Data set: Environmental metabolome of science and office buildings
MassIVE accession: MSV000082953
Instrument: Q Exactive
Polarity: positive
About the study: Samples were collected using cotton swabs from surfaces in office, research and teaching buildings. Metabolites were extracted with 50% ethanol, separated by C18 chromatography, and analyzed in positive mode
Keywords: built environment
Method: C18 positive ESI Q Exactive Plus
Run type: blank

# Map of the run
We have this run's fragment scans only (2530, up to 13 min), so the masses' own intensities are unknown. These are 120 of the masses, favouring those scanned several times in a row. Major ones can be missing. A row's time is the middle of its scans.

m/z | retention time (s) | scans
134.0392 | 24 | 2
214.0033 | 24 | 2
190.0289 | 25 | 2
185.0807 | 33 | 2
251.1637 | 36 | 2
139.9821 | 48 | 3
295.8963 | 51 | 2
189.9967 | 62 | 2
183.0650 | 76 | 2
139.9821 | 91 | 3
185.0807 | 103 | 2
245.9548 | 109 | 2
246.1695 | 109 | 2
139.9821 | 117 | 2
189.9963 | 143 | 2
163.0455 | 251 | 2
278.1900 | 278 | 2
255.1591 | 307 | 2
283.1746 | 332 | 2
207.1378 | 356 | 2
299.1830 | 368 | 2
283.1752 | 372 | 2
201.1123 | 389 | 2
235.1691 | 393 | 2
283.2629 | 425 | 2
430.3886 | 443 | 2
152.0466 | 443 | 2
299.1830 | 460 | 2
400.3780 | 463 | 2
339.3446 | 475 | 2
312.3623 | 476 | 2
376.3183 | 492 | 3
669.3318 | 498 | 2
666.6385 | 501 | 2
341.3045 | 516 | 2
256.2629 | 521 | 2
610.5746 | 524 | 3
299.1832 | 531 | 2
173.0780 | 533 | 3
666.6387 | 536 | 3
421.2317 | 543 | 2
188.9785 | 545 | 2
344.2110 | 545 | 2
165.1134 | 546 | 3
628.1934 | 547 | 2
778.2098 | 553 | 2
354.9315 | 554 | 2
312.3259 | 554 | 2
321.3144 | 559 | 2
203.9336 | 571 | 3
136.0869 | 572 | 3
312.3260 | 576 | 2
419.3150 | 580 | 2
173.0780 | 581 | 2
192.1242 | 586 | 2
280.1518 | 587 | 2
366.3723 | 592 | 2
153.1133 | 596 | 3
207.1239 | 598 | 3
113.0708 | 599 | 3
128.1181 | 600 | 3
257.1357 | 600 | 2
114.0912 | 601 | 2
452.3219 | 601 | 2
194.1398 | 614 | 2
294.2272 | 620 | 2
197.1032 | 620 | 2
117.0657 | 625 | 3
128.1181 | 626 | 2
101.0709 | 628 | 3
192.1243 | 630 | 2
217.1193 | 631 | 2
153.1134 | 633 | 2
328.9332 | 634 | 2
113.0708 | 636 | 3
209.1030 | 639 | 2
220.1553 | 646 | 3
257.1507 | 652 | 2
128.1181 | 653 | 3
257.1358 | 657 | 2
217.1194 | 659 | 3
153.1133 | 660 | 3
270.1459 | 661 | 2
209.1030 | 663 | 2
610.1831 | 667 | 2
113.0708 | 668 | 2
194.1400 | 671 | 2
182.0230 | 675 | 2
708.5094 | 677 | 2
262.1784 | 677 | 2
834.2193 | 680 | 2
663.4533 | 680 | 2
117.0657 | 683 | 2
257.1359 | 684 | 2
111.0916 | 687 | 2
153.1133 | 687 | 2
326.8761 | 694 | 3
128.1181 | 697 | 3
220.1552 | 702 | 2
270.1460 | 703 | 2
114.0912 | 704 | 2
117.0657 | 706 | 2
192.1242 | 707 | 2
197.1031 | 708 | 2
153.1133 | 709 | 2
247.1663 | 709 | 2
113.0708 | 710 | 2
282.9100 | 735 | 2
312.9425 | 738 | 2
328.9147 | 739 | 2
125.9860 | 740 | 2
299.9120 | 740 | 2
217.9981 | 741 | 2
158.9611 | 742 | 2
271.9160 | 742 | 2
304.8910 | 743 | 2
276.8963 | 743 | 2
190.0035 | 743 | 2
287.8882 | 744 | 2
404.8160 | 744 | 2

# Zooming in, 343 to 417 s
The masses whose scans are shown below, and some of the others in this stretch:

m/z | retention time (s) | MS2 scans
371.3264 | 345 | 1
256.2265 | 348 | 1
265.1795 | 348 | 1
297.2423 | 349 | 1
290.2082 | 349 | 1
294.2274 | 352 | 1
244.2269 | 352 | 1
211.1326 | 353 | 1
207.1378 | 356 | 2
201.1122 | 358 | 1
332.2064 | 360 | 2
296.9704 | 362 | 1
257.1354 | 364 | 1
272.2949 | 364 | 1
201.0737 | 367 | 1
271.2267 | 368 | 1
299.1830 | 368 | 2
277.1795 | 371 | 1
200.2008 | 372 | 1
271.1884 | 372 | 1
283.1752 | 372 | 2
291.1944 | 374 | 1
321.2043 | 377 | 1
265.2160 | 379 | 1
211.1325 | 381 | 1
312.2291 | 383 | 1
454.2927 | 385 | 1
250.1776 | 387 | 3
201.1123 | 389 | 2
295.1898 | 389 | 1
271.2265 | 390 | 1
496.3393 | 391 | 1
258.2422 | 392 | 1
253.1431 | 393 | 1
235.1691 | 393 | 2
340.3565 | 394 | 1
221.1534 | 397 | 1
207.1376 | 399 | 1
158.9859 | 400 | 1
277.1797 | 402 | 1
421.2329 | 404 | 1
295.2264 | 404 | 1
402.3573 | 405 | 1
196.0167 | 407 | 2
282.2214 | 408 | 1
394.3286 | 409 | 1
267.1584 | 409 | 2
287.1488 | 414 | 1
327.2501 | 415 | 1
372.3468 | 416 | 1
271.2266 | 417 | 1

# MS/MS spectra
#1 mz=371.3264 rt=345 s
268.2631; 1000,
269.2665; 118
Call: The ion is C21H43N2O3+. (p = 0.95).
Peaks: m/z 268.2631 C17H34NO+

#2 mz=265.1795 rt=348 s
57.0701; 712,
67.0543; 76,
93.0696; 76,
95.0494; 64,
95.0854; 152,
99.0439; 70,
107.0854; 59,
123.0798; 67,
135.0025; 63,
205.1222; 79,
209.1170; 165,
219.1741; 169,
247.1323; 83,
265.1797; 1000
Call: The ion is C16H25O3+. (p = 1.00).
Peaks: m/z 57.0701 C4H9+ | m/z 67.0543 C5H7+ | m/z 93.0696 C7H9+ | m/z 95.0494 C6H7O+ | m/z 95.0854 C7H11+ | m/z 99.0439 C5H7O2+ | m/z 107.0854 C8H11+ | m/z 123.0798 C8H11O+ | m/z 205.1222 C13H17O2+ | m/z 209.1170 C12H17O3+ | m/z 219.1741 C15H23O+ | m/z 265.1797 precursor

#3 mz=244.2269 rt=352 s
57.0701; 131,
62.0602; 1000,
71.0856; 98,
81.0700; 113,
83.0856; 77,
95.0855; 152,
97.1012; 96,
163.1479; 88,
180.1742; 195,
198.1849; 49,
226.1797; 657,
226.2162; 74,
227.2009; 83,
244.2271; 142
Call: N-acylethanolamine; NAE 12:0; C14H29NO2; [M+H]+.
Peaks: m/z 57.0701 C4H9+ | m/z 62.0602 C2H8NO+ | m/z 71.0856 C5H11+ | m/z 81.0700 C6H9+ | m/z 83.0856 C6H11+ | m/z 95.0855 C7H11+ | m/z 97.1012 C7H13+ | m/z 163.1479 C12H19+ | m/z 180.1742 C12H22N+ | m/z 198.1849 C12H24NO+ | m/z 226.2162 C14H28NO+ | m/z 227.2009 C14H27O2+ | m/z 244.2271 precursor

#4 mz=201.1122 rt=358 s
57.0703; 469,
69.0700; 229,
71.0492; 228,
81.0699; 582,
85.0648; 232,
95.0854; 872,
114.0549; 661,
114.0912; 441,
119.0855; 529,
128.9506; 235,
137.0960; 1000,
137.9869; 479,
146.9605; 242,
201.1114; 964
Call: C10H17O4+; most likely C10H16O4 as [M+H]+. No structure assigned. (p = 0.90).
Peaks: m/z 57.0703 C4H9+ | m/z 69.0700 C5H9+ | m/z 71.0492 C4H7O+ | m/z 81.0699 C6H9+ | m/z 85.0648 C5H9O+ | m/z 95.0854 C7H11+ | m/z 119.0855 C9H11+ | m/z 137.0960 C9H13O+ | m/z 201.1114 precursor

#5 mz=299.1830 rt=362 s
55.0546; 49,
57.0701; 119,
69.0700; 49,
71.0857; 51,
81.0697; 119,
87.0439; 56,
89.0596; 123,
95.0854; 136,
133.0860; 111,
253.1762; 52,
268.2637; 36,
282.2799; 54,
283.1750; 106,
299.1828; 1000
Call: By mass alone: 133.0860 C6H13O3+, 95.0854 C7H11+, 89.0596 C4H9O2+, 87.0439 C4H7O2+, 81.0697 C6H9+, 71.0857 C5H11+, 69.0700 C5H9+, 57.0701 C4H9+, 55.0546 C4H7+. Often a marker: 133.0860 (polyethylene glycol unit), 89.0596 (polyethylene glycol unit); isomers are possible.

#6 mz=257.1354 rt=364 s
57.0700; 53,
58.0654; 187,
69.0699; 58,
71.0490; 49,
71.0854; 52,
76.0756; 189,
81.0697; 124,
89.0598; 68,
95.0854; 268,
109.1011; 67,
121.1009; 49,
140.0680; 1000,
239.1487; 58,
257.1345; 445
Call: By mass alone: 95.0854 C7H11+, 89.0598 C4H9O2+, 81.0697 C6H9+, 76.0756 C3H10NO+, 71.0854 C5H11+, 69.0699 C5H9+, 58.0654 C3H8N+, 57.0700 C4H9+.

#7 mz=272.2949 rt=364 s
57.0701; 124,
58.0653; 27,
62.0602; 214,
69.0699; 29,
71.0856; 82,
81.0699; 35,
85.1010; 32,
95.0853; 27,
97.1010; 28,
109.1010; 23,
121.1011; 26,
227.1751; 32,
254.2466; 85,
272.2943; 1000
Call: C17H38NO+; most likely C17H37NO as [M+H]+. No structure assigned. (p = 0.94).
Peaks: m/z 57.0701 C4H9+ | m/z 58.0653 C3H8N+ | m/z 62.0602 C2H8NO+ | m/z 69.0699 C5H9+ | m/z 71.0856 C5H11+ | m/z 81.0699 C6H9+ | m/z 85.1010 C6H13+ | m/z 95.0853 C7H11+ | m/z 97.1010 C7H13+ | m/z 109.1010 C8H13+ | m/z 272.2943 precursor

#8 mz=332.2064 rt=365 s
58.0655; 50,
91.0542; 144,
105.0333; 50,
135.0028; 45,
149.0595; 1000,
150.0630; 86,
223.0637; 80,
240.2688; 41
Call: Best ion formula, uncertain: C16H30NO6+. The call may need more than this one scan. (p = 0.80).
Peaks: m/z 58.0655 C3H8N+ | m/z 91.0542 C7H7+ | m/z 105.0333 C7H5O+ | m/z 149.0595 C9H9O2+

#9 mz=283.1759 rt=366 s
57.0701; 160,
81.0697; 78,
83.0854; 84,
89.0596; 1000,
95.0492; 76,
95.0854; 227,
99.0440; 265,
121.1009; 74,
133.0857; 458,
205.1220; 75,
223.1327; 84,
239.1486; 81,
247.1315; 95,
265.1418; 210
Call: [M+H]+ of C12H26O7; best candidate, uncertain: Hexaethylene glycol, OCCOCCOCCOCCOCCOCCO. A better scan would help confirm this. (p = 0.69).
Peaks: m/z 57.0701 C4H9+ | m/z 81.0697 C6H9+ | m/z 83.0854 C6H11+ | m/z 89.0596 C4H9O2+ | m/z 95.0492 C6H7O+ | m/z 95.0854 C7H11+ | m/z 99.0440 C5H7O2+ | m/z 121.1009 C9H13+ | m/z 133.0857 C6H13O3+ | m/z 239.1486 C10H23O6+
Chance of each structure for C12H26O7 [M+H]+: Hexaethylene glycol, OCCOCCOCCOCCOCCOCCO, p=0.69 | something else, p=0.31

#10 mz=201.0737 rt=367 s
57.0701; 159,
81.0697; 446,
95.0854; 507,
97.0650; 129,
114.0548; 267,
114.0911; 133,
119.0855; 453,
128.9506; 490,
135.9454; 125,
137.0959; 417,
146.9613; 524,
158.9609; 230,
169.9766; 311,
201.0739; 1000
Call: By mass alone: 95.0854 C7H11+, 81.0697 C6H9+, 57.0701 C4H9+.

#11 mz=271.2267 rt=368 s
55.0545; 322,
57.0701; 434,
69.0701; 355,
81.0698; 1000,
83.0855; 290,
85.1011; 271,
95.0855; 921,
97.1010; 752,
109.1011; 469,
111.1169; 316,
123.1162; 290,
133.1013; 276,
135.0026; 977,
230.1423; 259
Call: The ion is C16H31O3+. (p = 0.97).
Peaks: m/z 55.0545 C4H7+ | m/z 57.0701 C4H9+ | m/z 69.0701 C5H9+ | m/z 81.0698 C6H9+ | m/z 83.0855 C6H11+ | m/z 85.1011 C6H13+ | m/z 95.0855 C7H11+ | m/z 97.1010 C7H13+ | m/z 109.1011 C8H13+ | m/z 111.1169 C8H15+ | m/z 123.1162 C9H15+ | m/z 133.1013 C10H13+

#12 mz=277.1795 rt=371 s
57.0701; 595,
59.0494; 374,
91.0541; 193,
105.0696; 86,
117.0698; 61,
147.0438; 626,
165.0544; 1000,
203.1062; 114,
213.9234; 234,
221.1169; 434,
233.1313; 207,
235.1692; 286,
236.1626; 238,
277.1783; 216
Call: C17H25O3+; most likely C17H24O3 as [M+H]+. No structure assigned. (p = 0.95).
Peaks: m/z 57.0701 C4H9+ | m/z 59.0494 C3H7O+ | m/z 91.0541 C7H7+ | m/z 105.0696 C8H9+ | m/z 117.0698 C9H9+ | m/z 147.0438 C9H7O2+ | m/z 165.0544 C9H9O3+ | m/z 203.1062 C13H15O2+ | m/z 221.1169 C13H17O3+ | m/z 235.1692 C15H23O2+ | m/z 277.1783 precursor
Chance of each structure for C17H24O3 [M+H]+: 3,5-Di-tert-butyl-4-hydroxycinnamic acid, (E)-, CC(C)(C)c1cc(C=CC(=O)O)cc(C(C)(C)C)c1O, p=0.47 | something else, p=0.53

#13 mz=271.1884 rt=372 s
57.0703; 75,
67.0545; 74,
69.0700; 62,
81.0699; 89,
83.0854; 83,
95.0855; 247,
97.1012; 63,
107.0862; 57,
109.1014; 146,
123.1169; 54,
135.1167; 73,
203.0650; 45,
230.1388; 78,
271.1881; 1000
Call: By mass alone: 135.1167 C10H15+, 123.1169 C9H15+, 97.1012 C7H13+, 95.0855 C7H11+, 83.0854 C6H11+, 81.0699 C6H9+, 69.0700 C5H9+, 67.0545 C5H7+, 57.0703 C4H9+.

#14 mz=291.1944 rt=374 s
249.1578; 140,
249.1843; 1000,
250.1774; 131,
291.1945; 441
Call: The ion is C18H27O3+. A better scan would help confirm this. (p = 0.93).
Peaks: m/z 249.1843 C16H25O2+ | m/z 291.1945 precursor

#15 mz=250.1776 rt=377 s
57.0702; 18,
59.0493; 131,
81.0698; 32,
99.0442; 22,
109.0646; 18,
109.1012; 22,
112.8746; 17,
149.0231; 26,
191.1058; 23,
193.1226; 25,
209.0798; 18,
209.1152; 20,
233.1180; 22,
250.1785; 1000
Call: C13H25NNaO2+; most likely C13H25NO2 as [M+Na]+. No structure assigned. This ion alone may not settle the call. (p = 0.80).
Peaks: m/z 57.0702 C4H9+ | m/z 59.0493 C3H7O+ | m/z 81.0698 C6H9+ | m/z 99.0442 C5H7O2+ | m/z 109.0646 C7H9O+ | m/z 109.1012 C8H13+ | m/z 250.1785 precursor

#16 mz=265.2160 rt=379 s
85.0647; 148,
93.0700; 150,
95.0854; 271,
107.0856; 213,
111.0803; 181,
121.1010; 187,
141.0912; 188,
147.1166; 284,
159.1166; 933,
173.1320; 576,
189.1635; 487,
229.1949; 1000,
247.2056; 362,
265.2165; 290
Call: The ion is C17H29O2+. (p = 0.99).
Peaks: m/z 85.0647 C5H9O+ | m/z 93.0700 C7H9+ | m/z 95.0854 C7H11+ | m/z 107.0856 C8H11+ | m/z 111.0803 C7H11O+ | m/z 121.1010 C9H13+ | m/z 141.0912 C8H13O2+ | m/z 147.1166 C11H15+ | m/z 189.1635 C14H21+ | m/z 229.1949 C17H25+ | m/z 247.2056 C17H27O+ | m/z 265.2165 precursor

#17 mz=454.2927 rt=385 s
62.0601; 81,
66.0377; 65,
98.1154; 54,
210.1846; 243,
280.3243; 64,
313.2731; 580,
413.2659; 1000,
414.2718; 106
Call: The ion is C21H45NO7P+. (p = 1.00). Likely class: Glycerophospholipids.
Peaks: m/z 62.0601 C2H8NO+ | m/z 210.1846 C13H24NO+ | m/z 313.2731 C19H37O3+ | m/z 413.2659 C19H42O7P+

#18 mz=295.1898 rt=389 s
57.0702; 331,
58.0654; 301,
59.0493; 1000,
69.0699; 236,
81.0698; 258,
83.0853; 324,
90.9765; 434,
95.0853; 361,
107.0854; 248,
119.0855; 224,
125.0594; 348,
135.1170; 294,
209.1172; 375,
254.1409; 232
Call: C17H27O4+; most likely C17H26O4 as [M+H]+. No structure assigned. (p = 0.95).
Peaks: m/z 57.0702 C4H9+ | m/z 59.0493 C3H7O+ | m/z 69.0699 C5H9+ | m/z 81.0698 C6H9+ | m/z 83.0853 C6H11+ | m/z 95.0853 C7H11+ | m/z 107.0854 C8H11+ | m/z 119.0855 C9H11+ | m/z 125.0594 C7H9O2+ | m/z 135.1170 C10H15+ | m/z 209.1172 C12H17O3+
Chance of each structure for C17H26O4 [M+H]+: C=C1C(C)CCC2(C)C1CC=C1C(OC)OC(OC)C12O, p=0.11 | C=C1CCC2C(C)(C(=O)OC)CCCC2(C)C1CC(=O)O, p=0.06 | something else, p=0.83

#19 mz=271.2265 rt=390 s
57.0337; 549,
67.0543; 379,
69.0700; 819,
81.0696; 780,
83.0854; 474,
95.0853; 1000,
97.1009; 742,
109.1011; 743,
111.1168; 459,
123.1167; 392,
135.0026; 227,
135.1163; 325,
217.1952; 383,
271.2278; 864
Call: The ion is C16H31O3+. (p = 0.99).
Peaks: m/z 57.0337 C3H5O+ | m/z 67.0543 C5H7+ | m/z 69.0700 C5H9+ | m/z 81.0696 C6H9+ | m/z 83.0854 C6H11+ | m/z 95.0853 C7H11+ | m/z 97.1009 C7H13+ | m/z 109.1011 C8H13+ | m/z 111.1168 C8H15+ | m/z 123.1167 C9H15+ | m/z 135.1163 C10H15+ | m/z 217.1952 C16H25+ | m/z 271.2278 precursor
Chance of each structure for C16H30O3 [M+H]+: 9-Oxohexadecanoic acid, CCCCCCCC(=O)CCCCCCCC(=O)O, p=0.24 | 10-keto palmitic acid, CCCCCCC(=O)CCCCCCCCC(=O)O, p=0.05 | something else, p=0.71

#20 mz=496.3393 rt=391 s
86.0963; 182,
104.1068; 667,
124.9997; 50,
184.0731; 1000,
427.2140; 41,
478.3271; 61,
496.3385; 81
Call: Fragments are those of a lysophosphatidylcholine. Mass fits LPC 16:0, C24H50NO7P, as [M+H]+.
Peaks: m/z 86.0963 C5H12N+ | m/z 104.1068 C5H14NO+ | m/z 124.9997 C2H6O4P+ | m/z 184.0731 C5H15NO4P+ | m/z 478.3271 C24H49NO6P+ | m/z 496.3385 precursor

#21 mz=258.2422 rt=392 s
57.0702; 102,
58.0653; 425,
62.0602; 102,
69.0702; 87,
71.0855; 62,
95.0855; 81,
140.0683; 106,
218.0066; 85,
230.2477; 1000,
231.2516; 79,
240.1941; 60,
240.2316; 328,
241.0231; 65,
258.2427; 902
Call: C15H32NO2+; most likely C15H31NO2 as [M+H]+. No structure assigned. (p = 0.81).
Peaks: m/z 57.0702 C4H9+ | m/z 58.0653 C3H8N+ | m/z 62.0602 C2H8NO+ | m/z 69.0702 C5H9+ | m/z 71.0855 C5H11+ | m/z 95.0855 C7H11+ | m/z 230.2477 C14H32NO+ | m/z 240.2316 C15H30NO+ | m/z 258.2427 precursor

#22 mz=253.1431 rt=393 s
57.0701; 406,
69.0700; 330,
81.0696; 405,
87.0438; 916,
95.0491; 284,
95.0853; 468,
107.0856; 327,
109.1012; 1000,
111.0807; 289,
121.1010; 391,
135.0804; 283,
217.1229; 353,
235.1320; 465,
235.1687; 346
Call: C14H21O4+; most likely C14H20O4 as [M+H]+. No structure assigned. (p = 0.95).
Peaks: m/z 57.0701 C4H9+ | m/z 69.0700 C5H9+ | m/z 81.0696 C6H9+ | m/z 87.0438 C4H7O2+ | m/z 95.0491 C6H7O+ | m/z 95.0853 C7H11+ | m/z 107.0856 C8H11+ | m/z 109.1012 C8H13+ | m/z 111.0807 C7H11O+ | m/z 121.1010 C9H13+ | m/z 135.0804 C9H11O+ | m/z 217.1229 C14H17O2+ | m/z 235.1320 C14H19O3+

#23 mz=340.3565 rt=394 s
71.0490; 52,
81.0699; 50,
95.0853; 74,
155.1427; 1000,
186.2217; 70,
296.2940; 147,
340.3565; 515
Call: The ion is C22H46NO+. (p = 0.99).
Peaks: m/z 71.0490 C4H7O+ | m/z 81.0699 C6H9+ | m/z 95.0853 C7H11+ | m/z 155.1427 C10H19O+ | m/z 186.2217 C12H28N+ | m/z 296.2940 C19H38NO+ | m/z 340.3565 precursor

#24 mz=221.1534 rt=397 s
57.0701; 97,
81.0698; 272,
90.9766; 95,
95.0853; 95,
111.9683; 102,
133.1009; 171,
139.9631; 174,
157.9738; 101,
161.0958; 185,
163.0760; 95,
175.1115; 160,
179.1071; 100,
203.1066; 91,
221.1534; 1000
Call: The ion is C14H21O2+. (p = 0.99).
Peaks: m/z 57.0701 C4H9+ | m/z 81.0698 C6H9+ | m/z 95.0853 C7H11+ | m/z 133.1009 C10H13+ | m/z 161.0958 C11H13O+ | m/z 163.0760 C10H11O2+ | m/z 175.1115 C12H15O+ | m/z 179.1071 C11H15O2+ | m/z 221.1534 precursor

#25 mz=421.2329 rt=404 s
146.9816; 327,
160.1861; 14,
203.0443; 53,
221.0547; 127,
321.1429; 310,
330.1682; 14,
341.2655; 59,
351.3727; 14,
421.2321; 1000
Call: C18H39NaO7P+; most likely C18H39O7P as [M+Na]+. No structure assigned. (p = 1.00).
Peaks: m/z 146.9816 C2H5NaO4P+ | m/z 203.0443 C6H13NaO4P+ | m/z 221.0547 C6H15NaO5P+ | m/z 321.1429 C12H27NaO6P+ | m/z 341.2655 C18H38NaO4+ | m/z 421.2321 precursor
Chance of each structure for C18H39O7P [M+Na]+: Tri(butoxyethyl)phosphate, CCCCOCCOP(=O)(OCCOCCCC)OCCOCCCC, p=0.17 | something else, p=0.83

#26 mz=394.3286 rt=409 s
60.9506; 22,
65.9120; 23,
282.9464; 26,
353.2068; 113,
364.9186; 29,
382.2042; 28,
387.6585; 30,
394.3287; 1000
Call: The ion is C22H45NNaO3+. This ion alone may not settle the call.

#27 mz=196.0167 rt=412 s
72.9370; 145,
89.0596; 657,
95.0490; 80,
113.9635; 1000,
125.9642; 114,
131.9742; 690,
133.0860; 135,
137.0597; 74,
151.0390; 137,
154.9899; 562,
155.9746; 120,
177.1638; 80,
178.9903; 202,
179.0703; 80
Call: Reads as iron adduct ion (FeC6H10N3O+). (p = 0.73)

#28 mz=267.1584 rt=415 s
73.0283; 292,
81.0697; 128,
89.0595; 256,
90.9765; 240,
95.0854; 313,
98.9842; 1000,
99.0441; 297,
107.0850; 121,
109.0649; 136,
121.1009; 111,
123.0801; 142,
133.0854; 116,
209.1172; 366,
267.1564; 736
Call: Mass differences fit C6H10O4 to 121.1009. By mass alone: 133.0854 C6H13O3+, 123.0801 C8H11O+, 121.1009 C9H13+, 109.0649 C7H9O+, 107.0850 C8H11+, 99.0441 C5H7O2+, 95.0854 C7H11+, 89.0595 C4H9O2+, 81.0697 C6H9+, 73.0283 C3H5O2+. Often a marker: 89.0595 (polyethylene glycol unit); isomers are possible.

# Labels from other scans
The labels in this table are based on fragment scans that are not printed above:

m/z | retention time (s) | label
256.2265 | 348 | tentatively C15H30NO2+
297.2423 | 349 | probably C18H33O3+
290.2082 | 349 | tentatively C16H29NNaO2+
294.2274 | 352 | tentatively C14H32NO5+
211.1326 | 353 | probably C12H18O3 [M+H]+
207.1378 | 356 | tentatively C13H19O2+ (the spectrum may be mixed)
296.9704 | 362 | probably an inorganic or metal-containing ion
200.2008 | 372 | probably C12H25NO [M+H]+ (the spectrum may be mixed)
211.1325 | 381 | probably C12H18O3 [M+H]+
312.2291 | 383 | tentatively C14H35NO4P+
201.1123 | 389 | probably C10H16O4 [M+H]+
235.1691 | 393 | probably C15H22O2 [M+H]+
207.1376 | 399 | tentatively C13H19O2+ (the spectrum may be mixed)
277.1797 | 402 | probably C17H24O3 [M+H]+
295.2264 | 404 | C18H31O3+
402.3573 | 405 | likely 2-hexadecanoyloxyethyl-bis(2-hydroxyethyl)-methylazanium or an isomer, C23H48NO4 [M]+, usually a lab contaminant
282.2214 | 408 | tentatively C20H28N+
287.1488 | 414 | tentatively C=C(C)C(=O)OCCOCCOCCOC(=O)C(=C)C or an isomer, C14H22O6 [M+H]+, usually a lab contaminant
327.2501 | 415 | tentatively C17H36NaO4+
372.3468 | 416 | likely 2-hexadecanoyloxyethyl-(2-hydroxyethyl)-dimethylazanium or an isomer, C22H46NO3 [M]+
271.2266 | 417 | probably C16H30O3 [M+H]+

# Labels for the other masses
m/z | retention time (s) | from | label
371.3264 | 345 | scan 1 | C21H43N2O3+
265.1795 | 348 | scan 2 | C16H25O3+
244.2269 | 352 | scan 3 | NAE 12:0, C14H29NO2 [M+H]+
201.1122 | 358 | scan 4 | probably C10H16O4 [M+H]+
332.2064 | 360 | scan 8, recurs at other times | tentatively C16H30NO6+ (perhaps background, or a peak's tail)
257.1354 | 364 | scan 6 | not assigned
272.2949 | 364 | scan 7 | probably C17H37NO [M+H]+
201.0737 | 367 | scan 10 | not assigned
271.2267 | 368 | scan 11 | C16H31O3+
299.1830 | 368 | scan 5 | not assigned
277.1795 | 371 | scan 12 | probably C17H24O3 [M+H]+
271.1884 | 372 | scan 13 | not assigned
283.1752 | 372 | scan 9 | tentatively Hexaethylene glycol, C12H26O7 [M+H]+, usually a lab contaminant
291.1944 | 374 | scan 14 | probably C18H27O3+
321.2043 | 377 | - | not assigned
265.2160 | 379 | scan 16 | C17H29O2+
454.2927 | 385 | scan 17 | C21H45NO7P+
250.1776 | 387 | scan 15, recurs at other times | probably C13H25NO2 [M+Na]+ (perhaps background, or a peak's tail)
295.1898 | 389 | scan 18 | probably C17H26O4 [M+H]+
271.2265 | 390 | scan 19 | C16H31O3+
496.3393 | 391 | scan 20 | LPC 16:0, C24H50NO7P [M+H]+
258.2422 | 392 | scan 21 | probably C15H31NO2 [M+H]+
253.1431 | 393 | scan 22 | probably C14H20O4 [M+H]+
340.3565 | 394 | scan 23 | C22H46NO+
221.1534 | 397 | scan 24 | C14H21O2+
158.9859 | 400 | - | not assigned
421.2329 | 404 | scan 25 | probably C18H39O7P [M+Na]+
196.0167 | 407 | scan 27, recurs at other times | probably an iron adduct ion (perhaps background, or a peak's tail)
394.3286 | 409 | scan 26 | probably C22H45NNaO3+
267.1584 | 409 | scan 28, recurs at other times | not assigned (perhaps background, or a peak's tail)